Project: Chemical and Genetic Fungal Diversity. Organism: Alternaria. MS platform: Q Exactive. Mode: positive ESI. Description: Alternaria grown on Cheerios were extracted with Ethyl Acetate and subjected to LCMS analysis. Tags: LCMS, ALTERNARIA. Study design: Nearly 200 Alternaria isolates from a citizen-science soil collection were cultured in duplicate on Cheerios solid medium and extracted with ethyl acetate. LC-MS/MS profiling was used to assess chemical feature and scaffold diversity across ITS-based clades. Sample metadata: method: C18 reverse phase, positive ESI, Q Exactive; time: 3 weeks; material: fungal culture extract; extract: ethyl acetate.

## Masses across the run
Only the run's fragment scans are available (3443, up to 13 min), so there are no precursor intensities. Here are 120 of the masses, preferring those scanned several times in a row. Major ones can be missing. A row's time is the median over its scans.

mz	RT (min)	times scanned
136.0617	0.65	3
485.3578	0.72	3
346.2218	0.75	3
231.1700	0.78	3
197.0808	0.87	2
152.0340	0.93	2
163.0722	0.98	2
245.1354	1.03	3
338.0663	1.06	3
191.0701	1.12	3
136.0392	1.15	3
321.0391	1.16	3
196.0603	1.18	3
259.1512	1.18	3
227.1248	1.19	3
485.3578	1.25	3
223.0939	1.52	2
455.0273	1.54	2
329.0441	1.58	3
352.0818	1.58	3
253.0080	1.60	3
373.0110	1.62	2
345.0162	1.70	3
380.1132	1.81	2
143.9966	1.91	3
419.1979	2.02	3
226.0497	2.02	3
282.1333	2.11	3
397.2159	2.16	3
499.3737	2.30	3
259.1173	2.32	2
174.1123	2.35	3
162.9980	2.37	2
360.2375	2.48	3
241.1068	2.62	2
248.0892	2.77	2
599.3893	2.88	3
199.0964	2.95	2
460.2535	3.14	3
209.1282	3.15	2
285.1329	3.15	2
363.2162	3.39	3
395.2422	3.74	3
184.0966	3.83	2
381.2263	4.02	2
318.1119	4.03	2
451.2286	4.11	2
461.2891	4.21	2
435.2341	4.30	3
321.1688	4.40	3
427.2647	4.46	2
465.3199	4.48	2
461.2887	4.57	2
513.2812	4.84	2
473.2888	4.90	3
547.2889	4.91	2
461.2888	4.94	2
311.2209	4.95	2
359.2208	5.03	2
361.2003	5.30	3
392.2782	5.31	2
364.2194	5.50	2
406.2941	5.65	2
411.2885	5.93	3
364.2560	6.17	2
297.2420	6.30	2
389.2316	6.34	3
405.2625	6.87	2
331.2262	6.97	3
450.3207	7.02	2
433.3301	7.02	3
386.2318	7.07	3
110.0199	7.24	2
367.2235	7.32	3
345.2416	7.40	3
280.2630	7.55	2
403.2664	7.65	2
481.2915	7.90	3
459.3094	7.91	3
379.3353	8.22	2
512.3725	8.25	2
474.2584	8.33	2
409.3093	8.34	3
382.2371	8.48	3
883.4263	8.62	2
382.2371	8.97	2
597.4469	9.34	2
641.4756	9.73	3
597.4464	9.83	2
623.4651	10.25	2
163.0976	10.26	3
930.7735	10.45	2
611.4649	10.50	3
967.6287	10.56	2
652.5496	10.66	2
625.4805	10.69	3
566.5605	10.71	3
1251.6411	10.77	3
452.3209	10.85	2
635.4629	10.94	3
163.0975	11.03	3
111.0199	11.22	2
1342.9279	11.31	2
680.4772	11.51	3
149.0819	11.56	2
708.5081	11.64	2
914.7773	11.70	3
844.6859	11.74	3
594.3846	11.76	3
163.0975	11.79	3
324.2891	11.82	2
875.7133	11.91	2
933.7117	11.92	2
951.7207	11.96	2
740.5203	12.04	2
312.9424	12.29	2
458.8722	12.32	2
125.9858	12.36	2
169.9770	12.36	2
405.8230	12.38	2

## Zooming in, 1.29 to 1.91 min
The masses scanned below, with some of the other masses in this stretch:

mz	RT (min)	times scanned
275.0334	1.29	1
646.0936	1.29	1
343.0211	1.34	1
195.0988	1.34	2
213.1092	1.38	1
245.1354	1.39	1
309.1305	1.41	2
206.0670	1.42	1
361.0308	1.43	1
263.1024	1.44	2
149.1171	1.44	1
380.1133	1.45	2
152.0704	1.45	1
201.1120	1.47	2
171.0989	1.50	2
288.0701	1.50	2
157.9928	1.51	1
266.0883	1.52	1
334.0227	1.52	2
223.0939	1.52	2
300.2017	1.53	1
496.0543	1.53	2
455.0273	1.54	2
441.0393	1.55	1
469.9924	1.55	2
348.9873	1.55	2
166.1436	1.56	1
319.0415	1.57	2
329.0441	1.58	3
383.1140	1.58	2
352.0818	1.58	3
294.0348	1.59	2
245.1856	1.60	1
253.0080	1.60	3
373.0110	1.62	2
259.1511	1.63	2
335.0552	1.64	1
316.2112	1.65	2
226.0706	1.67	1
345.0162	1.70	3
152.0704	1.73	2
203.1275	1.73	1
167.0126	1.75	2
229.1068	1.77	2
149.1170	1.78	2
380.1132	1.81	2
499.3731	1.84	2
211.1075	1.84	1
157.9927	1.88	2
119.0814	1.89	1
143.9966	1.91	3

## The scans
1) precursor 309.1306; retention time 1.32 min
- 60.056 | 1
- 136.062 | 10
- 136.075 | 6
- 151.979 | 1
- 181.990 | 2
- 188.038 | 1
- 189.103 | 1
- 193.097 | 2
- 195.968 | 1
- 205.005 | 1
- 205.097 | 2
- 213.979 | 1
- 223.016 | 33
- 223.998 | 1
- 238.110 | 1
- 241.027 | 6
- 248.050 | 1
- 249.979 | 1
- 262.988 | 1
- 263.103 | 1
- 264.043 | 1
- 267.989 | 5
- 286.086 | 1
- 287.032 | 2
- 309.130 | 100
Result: Tentative composition C14H22NaO6+. A better scan would help confirm this.

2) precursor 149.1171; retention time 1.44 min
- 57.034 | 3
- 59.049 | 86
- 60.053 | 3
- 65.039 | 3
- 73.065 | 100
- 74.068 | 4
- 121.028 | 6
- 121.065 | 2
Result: Likely formula C7H16O3 ([M+H]+, ion C7H17O3+). Confidence 0.82. Likely class: Organooxygen compounds.
Peak assignments:
  73.065 = C4H9O+ loss of C3H8O2
  59.049 = C3H7O+ loss of C4H10O2

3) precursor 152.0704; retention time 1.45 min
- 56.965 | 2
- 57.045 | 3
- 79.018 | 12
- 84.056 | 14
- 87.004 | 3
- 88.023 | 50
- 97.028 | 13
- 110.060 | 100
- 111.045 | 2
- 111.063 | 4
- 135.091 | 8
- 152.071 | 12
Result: Likely formula C8H9NO2 ([M+H]+, ion C8H10NO2+). Confidence 0.94.
Peak assignments:
  152.071 = C8H10NO2+ (precursor)
  110.060 = C6H8NO+ loss of C2H2O
  97.028 = C5H5O2+ loss of C3H5N
  79.018 = C5H3O+ loss of C3H7NO
Chance of each structure for C8H9NO2 [M+H]+:
  Acetaminophen, CC(=O)Nc1ccc(O)cc1: 0.43
  3-Acetamidophenol, CC(=O)Nc1cccc(O)c1: 0.12
  none of these: 0.45

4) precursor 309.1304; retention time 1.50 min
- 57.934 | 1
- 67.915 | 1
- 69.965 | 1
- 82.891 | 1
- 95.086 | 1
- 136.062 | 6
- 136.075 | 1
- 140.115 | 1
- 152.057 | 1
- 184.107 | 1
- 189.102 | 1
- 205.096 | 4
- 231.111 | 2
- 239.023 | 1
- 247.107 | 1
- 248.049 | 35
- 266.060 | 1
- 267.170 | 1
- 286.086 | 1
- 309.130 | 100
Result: Tentative composition C14H22NaO6+. Another ion of the same compound would help confirm this.

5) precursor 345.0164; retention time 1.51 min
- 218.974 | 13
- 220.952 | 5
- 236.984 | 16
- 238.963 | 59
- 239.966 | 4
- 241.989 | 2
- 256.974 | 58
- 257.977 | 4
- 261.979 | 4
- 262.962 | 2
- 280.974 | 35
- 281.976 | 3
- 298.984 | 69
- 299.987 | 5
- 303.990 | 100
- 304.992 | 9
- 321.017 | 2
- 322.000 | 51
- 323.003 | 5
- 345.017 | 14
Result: Likely inorganic or metal-containing ion. Confidence 0.80.

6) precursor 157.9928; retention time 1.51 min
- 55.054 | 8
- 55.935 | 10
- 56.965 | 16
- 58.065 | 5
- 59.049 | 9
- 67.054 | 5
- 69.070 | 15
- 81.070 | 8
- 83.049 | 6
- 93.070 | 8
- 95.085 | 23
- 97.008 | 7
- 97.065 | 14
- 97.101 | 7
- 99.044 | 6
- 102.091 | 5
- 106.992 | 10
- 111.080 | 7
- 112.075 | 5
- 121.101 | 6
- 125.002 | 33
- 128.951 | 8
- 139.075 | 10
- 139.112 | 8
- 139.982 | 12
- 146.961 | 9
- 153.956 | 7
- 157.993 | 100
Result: Losses from the precursor: H2O to 139.982. Formula: undetermined. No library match.

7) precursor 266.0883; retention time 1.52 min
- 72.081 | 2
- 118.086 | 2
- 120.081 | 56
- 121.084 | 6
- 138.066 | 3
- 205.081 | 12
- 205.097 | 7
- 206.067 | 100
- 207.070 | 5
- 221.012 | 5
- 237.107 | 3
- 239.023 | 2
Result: Losses from the precursor: C2H4O2 to 206.067. By mass alone: 120.081 C8H10N+. Possible markers: 120.081 (phenylalanine immonium). Formula: undetermined. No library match.

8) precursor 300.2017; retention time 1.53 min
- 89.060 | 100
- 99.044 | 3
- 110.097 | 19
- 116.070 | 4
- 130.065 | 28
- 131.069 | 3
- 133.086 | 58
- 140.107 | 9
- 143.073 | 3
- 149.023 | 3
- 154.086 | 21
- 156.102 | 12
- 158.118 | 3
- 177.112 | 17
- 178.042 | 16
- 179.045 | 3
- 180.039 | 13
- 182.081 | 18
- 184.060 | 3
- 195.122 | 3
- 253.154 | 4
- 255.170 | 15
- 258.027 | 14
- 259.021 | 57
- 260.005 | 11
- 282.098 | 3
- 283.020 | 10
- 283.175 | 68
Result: Ion formula C12H30NO7+; adduct and structure open. Confidence 0.99.
Peak assignments:
  283.175 = C12H27O7+ loss of NH3
  156.102 = C8H14NO2+
  154.086 = C8H12NO2+
  133.086 = C6H13O3+
  89.060 = C4H9O2+

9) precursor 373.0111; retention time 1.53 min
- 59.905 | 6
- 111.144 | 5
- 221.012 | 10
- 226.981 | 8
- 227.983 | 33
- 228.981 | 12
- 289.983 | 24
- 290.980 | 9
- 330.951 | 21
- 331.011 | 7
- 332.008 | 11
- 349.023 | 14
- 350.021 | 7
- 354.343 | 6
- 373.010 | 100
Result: Tentative composition C13H16Cl2KN2O4+. Another ion of the same compound would help confirm this.

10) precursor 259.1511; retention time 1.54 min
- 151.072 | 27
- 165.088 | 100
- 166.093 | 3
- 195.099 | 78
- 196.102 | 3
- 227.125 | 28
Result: Likely formula C9H18N6O3 ([M+H]+, ion C9H19N6O3+). Confidence 0.97. Likely class: Triazines.
Peak assignments:
  227.125 = C8H15N6O2+ loss of CH4O
  195.099 = C7H11N6O+
  165.088 = C6H9N6+
Chance of each structure for C9H18N6O3 [M+H]+:
  COCNc1nc(NCOC)nc(NCOC)n1: 0.45
  COCNc1nc(N)nc(N(COC)COC)n1: 0.24
  none of these: 0.31

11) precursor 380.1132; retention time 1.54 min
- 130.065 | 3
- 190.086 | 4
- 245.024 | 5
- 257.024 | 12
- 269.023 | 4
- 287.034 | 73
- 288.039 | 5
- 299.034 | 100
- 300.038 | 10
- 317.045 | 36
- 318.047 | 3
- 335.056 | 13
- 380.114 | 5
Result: Losses from the precursor: C2H7N to 335.056. Tentative formulas, best first: C16H23NNaO6S+ 0.11. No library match.

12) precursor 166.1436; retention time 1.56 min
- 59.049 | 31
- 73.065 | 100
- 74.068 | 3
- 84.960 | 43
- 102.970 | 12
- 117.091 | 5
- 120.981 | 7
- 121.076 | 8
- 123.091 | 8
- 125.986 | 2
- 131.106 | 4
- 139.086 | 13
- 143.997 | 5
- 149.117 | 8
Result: Likely formula C7H16O3 ([M+NH4]+, ion C7H20NO3+). Confidence 0.97.
Peak assignments:
  149.117 = C7H17O3+ loss of NH3
  131.106 = C7H15O2+ loss of H2O + NH3
  117.091 = C6H13O2+
  73.065 = C4H9O+
  59.049 = C3H7O+
Chance of each structure for C7H16O3 [M+NH4]+:
  1-(1-methoxypropan-2-yloxy)propan-2-ol, COCC(C)OCC(C)O: 0.12
  none of these: 0.88

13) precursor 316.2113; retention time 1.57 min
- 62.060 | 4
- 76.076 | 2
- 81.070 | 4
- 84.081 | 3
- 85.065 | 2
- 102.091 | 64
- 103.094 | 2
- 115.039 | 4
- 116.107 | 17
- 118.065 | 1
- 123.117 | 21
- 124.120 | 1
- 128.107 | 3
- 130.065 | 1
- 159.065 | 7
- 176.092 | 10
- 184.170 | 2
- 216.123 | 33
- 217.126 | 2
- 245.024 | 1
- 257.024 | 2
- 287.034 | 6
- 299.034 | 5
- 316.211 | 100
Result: [M+H]+ of C16H29NO5; a weak lead is COC(=O)CCC(=O)OCCN1C(C)(C)CC(O)CC1(C)C or something close to it. Confidence 0.52.
Peak assignments:
  316.211 = C16H30NO5+ (precursor)
  216.123 = C10H18NO4+
  176.092 = C7H14NO4+
  159.065 = C7H11O4+
  123.117 = C9H15+
  116.107 = C6H14NO+
  115.039 = C5H7O3+
  102.091 = C5H12NO+
  84.081 = C5H10N+
  81.070 = C6H9+
  62.060 = C2H8NO+
Chance of each structure for C16H29NO5 [M+H]+:
  COC(=O)CCC(=O)OCCN1C(C)(C)CC(O)CC1(C)C: 0.16
  C=C(CC(=O)OC)OOCCN1C(C)(C)CC(O)CC1(C)C: 0.06
  COC(=O)CCC(=O)OCCN1C(C)(C)CCC(O)C1(C)C: 0.05
  COC(=O)CCC(=O)OC1CC(C)(C)N(CCO)C(C)(C)C1 (in silico): 0.03
  none of these: 0.70

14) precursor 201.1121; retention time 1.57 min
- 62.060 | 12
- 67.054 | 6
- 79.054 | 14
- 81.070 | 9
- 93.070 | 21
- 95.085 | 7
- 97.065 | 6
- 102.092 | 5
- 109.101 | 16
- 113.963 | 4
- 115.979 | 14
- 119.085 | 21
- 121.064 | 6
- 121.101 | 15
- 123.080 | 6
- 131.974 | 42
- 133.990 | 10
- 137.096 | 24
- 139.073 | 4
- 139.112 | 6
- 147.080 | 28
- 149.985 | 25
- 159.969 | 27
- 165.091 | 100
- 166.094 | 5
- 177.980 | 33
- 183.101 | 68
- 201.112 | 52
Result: Likely formula C10H16O4 ([M+H]+, ion C10H17O4+). Confidence 0.87.
Peak assignments:
  201.112 = C10H17O4+ (precursor)
  183.101 = C10H15O3+ loss of H2O
  165.091 = C10H13O2+ loss of 2 H2O
  147.080 = C10H11O+ loss of 3 H2O
  139.112 = C9H15O+ loss of CH2O3
  137.096 = C9H13O+ loss of CH2O2 + H2O
  123.080 = C8H11O+ loss of C2H6O3
  121.064 = C8H9O+
  119.085 = C9H11+
  109.101 = C8H13+ loss of C2H4O4
  97.065 = C6H9O+
  95.085 = C7H11+
  93.070 = C7H9+
  81.070 = C6H9+
  79.054 = C6H7+
  67.054 = C5H7+

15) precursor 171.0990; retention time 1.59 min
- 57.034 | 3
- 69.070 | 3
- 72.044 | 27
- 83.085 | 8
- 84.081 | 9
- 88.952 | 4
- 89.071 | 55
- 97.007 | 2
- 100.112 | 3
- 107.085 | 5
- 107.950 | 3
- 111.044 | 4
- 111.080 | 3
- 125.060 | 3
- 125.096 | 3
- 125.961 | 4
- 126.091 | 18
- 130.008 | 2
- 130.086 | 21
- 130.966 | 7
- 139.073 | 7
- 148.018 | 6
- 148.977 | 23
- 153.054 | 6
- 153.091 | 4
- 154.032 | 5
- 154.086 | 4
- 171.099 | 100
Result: Appears at about the same time as scan 2, and together they fit one molecule, C7H16O3, as [M+H]+ there and [M+Na]+ here. Without that clue: Losses from the precursor: CH4O to 139.073. By mass alone: 130.086 C6H12NO2+, 126.091 C7H12NO+, 125.060 C7H9O2+, 111.044 C6H7O2+. Formula: undetermined. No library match.

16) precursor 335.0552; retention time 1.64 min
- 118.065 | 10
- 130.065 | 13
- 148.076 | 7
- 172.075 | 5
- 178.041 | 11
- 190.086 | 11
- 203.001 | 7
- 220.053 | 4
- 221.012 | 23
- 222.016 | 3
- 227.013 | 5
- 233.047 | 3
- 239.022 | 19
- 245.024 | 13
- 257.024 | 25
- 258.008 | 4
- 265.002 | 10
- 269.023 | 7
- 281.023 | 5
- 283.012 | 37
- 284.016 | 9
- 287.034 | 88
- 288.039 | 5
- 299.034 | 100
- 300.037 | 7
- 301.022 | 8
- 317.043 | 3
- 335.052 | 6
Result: Likely formula C13H16Cl2N2O4 ([M+H]+, ion C13H17Cl2N2O4+). Confidence 0.95.
Peak assignments:
  335.052 = C13H17Cl2N2O4+ (precursor)
  299.034 = C13H13Cl2N2O2+ loss of 2 H2O
  287.034 = C12H13Cl2N2O2+ loss of CH4O2
  281.023 = C13H11Cl2N2O+ loss of 3 H2O
  269.023 = C12H11Cl2N2O+
  265.002 = C10H11Cl2O4+ loss of C3H6N2
  257.024 = C11H11Cl2N2O+ loss of C2H6O3
  245.024 = C10H11Cl2N2O+ loss of C3H6O3
  227.013 = C10H9Cl2N2+
  190.086 = C11H12NO2+
  178.041 = C10H9ClN+
  172.075 = C11H10NO+
  148.076 = C9H10NO+
  130.065 = C9H8N+
  118.065 = C8H8N+
Chance of each structure for C13H16Cl2N2O4 [M+H]+:
  CC(=O)Nc1ccc(C(O)C(CO)NC(=O)C(Cl)Cl)cc1: 0.44
  none of these: 0.56

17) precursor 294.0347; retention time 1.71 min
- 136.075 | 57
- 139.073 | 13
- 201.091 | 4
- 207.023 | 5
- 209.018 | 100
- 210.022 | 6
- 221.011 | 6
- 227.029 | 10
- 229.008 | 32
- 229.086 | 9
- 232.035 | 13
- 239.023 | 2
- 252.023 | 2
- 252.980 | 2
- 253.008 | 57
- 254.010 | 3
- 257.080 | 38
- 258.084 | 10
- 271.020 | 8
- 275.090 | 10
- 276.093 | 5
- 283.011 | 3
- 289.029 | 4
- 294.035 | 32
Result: Tentative formulas, best first: C14H13ClNO2S+ 0.23. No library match.

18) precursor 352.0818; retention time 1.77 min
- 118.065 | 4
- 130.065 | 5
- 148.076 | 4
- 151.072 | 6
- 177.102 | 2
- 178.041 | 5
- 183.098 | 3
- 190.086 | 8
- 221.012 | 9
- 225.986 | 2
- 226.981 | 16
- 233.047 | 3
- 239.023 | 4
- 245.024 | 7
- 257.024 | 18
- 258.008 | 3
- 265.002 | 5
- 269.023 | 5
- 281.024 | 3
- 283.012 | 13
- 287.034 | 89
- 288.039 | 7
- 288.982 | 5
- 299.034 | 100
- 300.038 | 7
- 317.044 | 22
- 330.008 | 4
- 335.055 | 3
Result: Appears at about the same time as scan 16, and the two masses fit one molecule, C13H16Cl2N2O4, as [M+H]+ there and [M+NH4]+ here. Tentatively CC(=O)Nc1ccc(C(O)C(CO)NC(=O)C(Cl)Cl)cc1 (C13H16Cl2N2O4, [M+NH4]+). Confidence 0.66.
Peak assignments:
  317.044 = C13H15Cl2N2O3+ loss of H2O + NH3
  299.034 = C13H13Cl2N2O2+ loss of 2 H2O + NH3
  287.034 = C12H13Cl2N2O2+
  283.012 = C8H11Cl2N3O4+•
  269.023 = C12H11Cl2N2O+
  265.002 = C10H11Cl2O4+ loss of C3H9N3
  257.024 = C11H11Cl2N2O+
  245.024 = C10H11Cl2N2O+
  239.023 = C9H13Cl2O3+
  221.012 = C9H11Cl2O2+
  190.086 = C11H12NO2+
  178.041 = C10H9ClN+
  151.072 = C4H11N2O4+
  130.065 = C9H8N+
  118.065 = C8H8N+
Chance of each structure for C13H16Cl2N2O4 [M+NH4]+:
  CC(=O)Nc1ccc(C(O)C(CO)NC(=O)C(Cl)Cl)cc1: 0.66
  CC(=O)Nc1cccc(C(O)C(CO)NC(=O)C(Cl)Cl)c1 (in silico): 0.03
  none of these: 0.31

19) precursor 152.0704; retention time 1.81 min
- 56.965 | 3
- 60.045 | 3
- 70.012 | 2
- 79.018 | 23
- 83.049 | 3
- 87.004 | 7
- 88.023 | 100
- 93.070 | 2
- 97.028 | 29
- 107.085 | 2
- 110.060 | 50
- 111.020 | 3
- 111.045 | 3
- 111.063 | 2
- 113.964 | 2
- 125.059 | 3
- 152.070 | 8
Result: Ion formula C8H10NO2+; adduct and structure open. Confidence 0.92.
Peak assignments:
  152.070 = C8H10NO2+ (precursor)
  110.060 = C6H8NO+ loss of C2H2O
  97.028 = C5H5O2+ loss of C3H5N
  79.018 = C5H3O+ loss of C3H7NO
Chance of each structure for C8H9NO2 [M+H]+:
  Acetaminophen, CC(=O)Nc1ccc(O)cc1: 0.34
  2-Acetamidophenol, CC(=O)Nc1ccccc1O: 0.03
  none of these: 0.63

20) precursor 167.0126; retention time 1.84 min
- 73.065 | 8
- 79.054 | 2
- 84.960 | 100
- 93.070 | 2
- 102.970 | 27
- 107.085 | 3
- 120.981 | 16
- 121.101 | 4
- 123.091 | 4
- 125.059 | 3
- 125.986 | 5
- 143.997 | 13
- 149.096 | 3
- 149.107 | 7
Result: Likely inorganic or metal-containing ion. Confidence 0.80.

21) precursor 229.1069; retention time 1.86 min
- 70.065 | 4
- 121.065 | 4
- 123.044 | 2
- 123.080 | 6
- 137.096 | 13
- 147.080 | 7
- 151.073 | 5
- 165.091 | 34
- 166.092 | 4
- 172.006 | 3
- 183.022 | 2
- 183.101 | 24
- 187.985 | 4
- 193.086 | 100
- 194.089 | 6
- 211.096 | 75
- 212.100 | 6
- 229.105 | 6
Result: Likely formula C11H16O5 ([M+H]+, ion C11H17O5+). Confidence 0.97.
Peak assignments:
  229.105 = C11H17O5+ (precursor)
  211.096 = C11H15O4+ loss of H2O
  193.086 = C11H13O3+ loss of 2 H2O
  183.101 = C10H15O3+ loss of CH2O2
  165.091 = C10H13O2+ loss of CH2O2 + H2O
  147.080 = C10H11O+
  137.096 = C9H13O+ loss of C2H4O4
  123.080 = C8H11O+
  121.065 = C8H9O+

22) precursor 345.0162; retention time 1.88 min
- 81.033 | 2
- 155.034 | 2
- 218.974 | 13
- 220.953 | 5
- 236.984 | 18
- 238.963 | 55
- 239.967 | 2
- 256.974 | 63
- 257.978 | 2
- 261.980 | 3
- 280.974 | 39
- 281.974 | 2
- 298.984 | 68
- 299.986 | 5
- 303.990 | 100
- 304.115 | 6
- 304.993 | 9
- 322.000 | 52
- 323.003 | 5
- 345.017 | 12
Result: Likely inorganic or metal-containing ion. Confidence 0.80.

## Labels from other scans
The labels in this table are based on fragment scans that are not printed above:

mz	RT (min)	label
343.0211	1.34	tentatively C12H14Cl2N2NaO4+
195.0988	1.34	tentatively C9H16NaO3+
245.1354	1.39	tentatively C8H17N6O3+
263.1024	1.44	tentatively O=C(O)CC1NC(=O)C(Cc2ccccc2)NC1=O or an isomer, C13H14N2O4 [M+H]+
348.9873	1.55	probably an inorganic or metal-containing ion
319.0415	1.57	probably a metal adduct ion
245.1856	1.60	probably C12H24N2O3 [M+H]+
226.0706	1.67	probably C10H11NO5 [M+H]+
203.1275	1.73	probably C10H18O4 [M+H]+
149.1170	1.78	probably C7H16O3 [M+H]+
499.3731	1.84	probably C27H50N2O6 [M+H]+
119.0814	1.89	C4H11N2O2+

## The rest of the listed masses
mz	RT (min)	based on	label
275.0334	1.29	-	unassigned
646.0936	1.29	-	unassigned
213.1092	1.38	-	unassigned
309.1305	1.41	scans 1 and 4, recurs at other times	tentatively C14H22NaO6+ (perhaps background, or a peak's tail)
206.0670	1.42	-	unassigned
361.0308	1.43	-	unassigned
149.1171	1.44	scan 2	probably C7H16O3 [M+H]+
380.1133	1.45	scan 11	unassigned
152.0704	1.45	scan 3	probably C8H9NO2 [M+H]+
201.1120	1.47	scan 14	probably C10H16O4 [M+H]+
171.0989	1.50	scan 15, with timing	probably [M+Na]+ of the molecule that gives 149.1171 (C7H16O3)
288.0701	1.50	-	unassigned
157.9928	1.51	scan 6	unassigned
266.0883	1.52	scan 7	unassigned
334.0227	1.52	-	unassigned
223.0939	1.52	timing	probably [M+Na]+ of the molecule that gives 201.1120 (C10H16O4)
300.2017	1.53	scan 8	C12H30NO7+
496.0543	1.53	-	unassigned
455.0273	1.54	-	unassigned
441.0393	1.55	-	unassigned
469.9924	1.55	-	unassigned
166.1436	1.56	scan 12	probably C7H16O3 [M+NH4]+
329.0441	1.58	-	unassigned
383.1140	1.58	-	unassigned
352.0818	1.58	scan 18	tentatively CC(=O)Nc1ccc(C(O)C(CO)NC(=O)C(Cl)Cl)cc1, C13H16Cl2N2O4 [M+NH4]+
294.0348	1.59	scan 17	unassigned
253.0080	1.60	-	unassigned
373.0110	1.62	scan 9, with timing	probably [M+K]+ of the molecule that gives 352.0818 (tentatively CC(=O)Nc1ccc(C(O)C(CO)NC(=O)C(Cl)Cl)cc1)
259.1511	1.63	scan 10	probably C9H18N6O3 [M+H]+
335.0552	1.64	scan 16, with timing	probably [M+H]+ of the molecule that gives 352.0818 (tentatively CC(=O)Nc1ccc(C(O)C(CO)NC(=O)C(Cl)Cl)cc1)
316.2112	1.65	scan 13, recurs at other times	tentatively COC(=O)CCC(=O)OCCN1C(C)(C)CC(O)CC1(C)C or an isomer, C16H29NO5 [M+H]+, usually a lab contaminant (perhaps background, or a peak's tail)
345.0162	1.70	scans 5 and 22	probably an inorganic or metal-containing ion
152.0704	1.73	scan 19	C8H10NO2+
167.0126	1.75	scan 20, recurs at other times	probably an inorganic or metal-containing ion (perhaps background, or a peak's tail)
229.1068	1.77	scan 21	probably C11H16O5 [M+H]+
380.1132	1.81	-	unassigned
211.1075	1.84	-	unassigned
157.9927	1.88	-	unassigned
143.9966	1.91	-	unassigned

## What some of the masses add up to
- At 1.44 min, 2 masses probably come from one molecule, C7H16O3: 149.1171 [M+H]+ and 171.0989 [M+Na]+.
- At 1.47 min, 2 masses probably come from one molecule, C10H16O4: 201.1120 [M+H]+ and 223.0939 [M+Na]+.
- At 1.58 min, 3 masses probably come from one molecule, tentatively CC(=O)Nc1ccc(C(O)C(CO)NC(=O)C(Cl)Cl)cc1 (C13H16Cl2N2O4): 352.0818 [M+NH4]+, 335.0552 [M+H]+ and 373.0110 [M+K]+.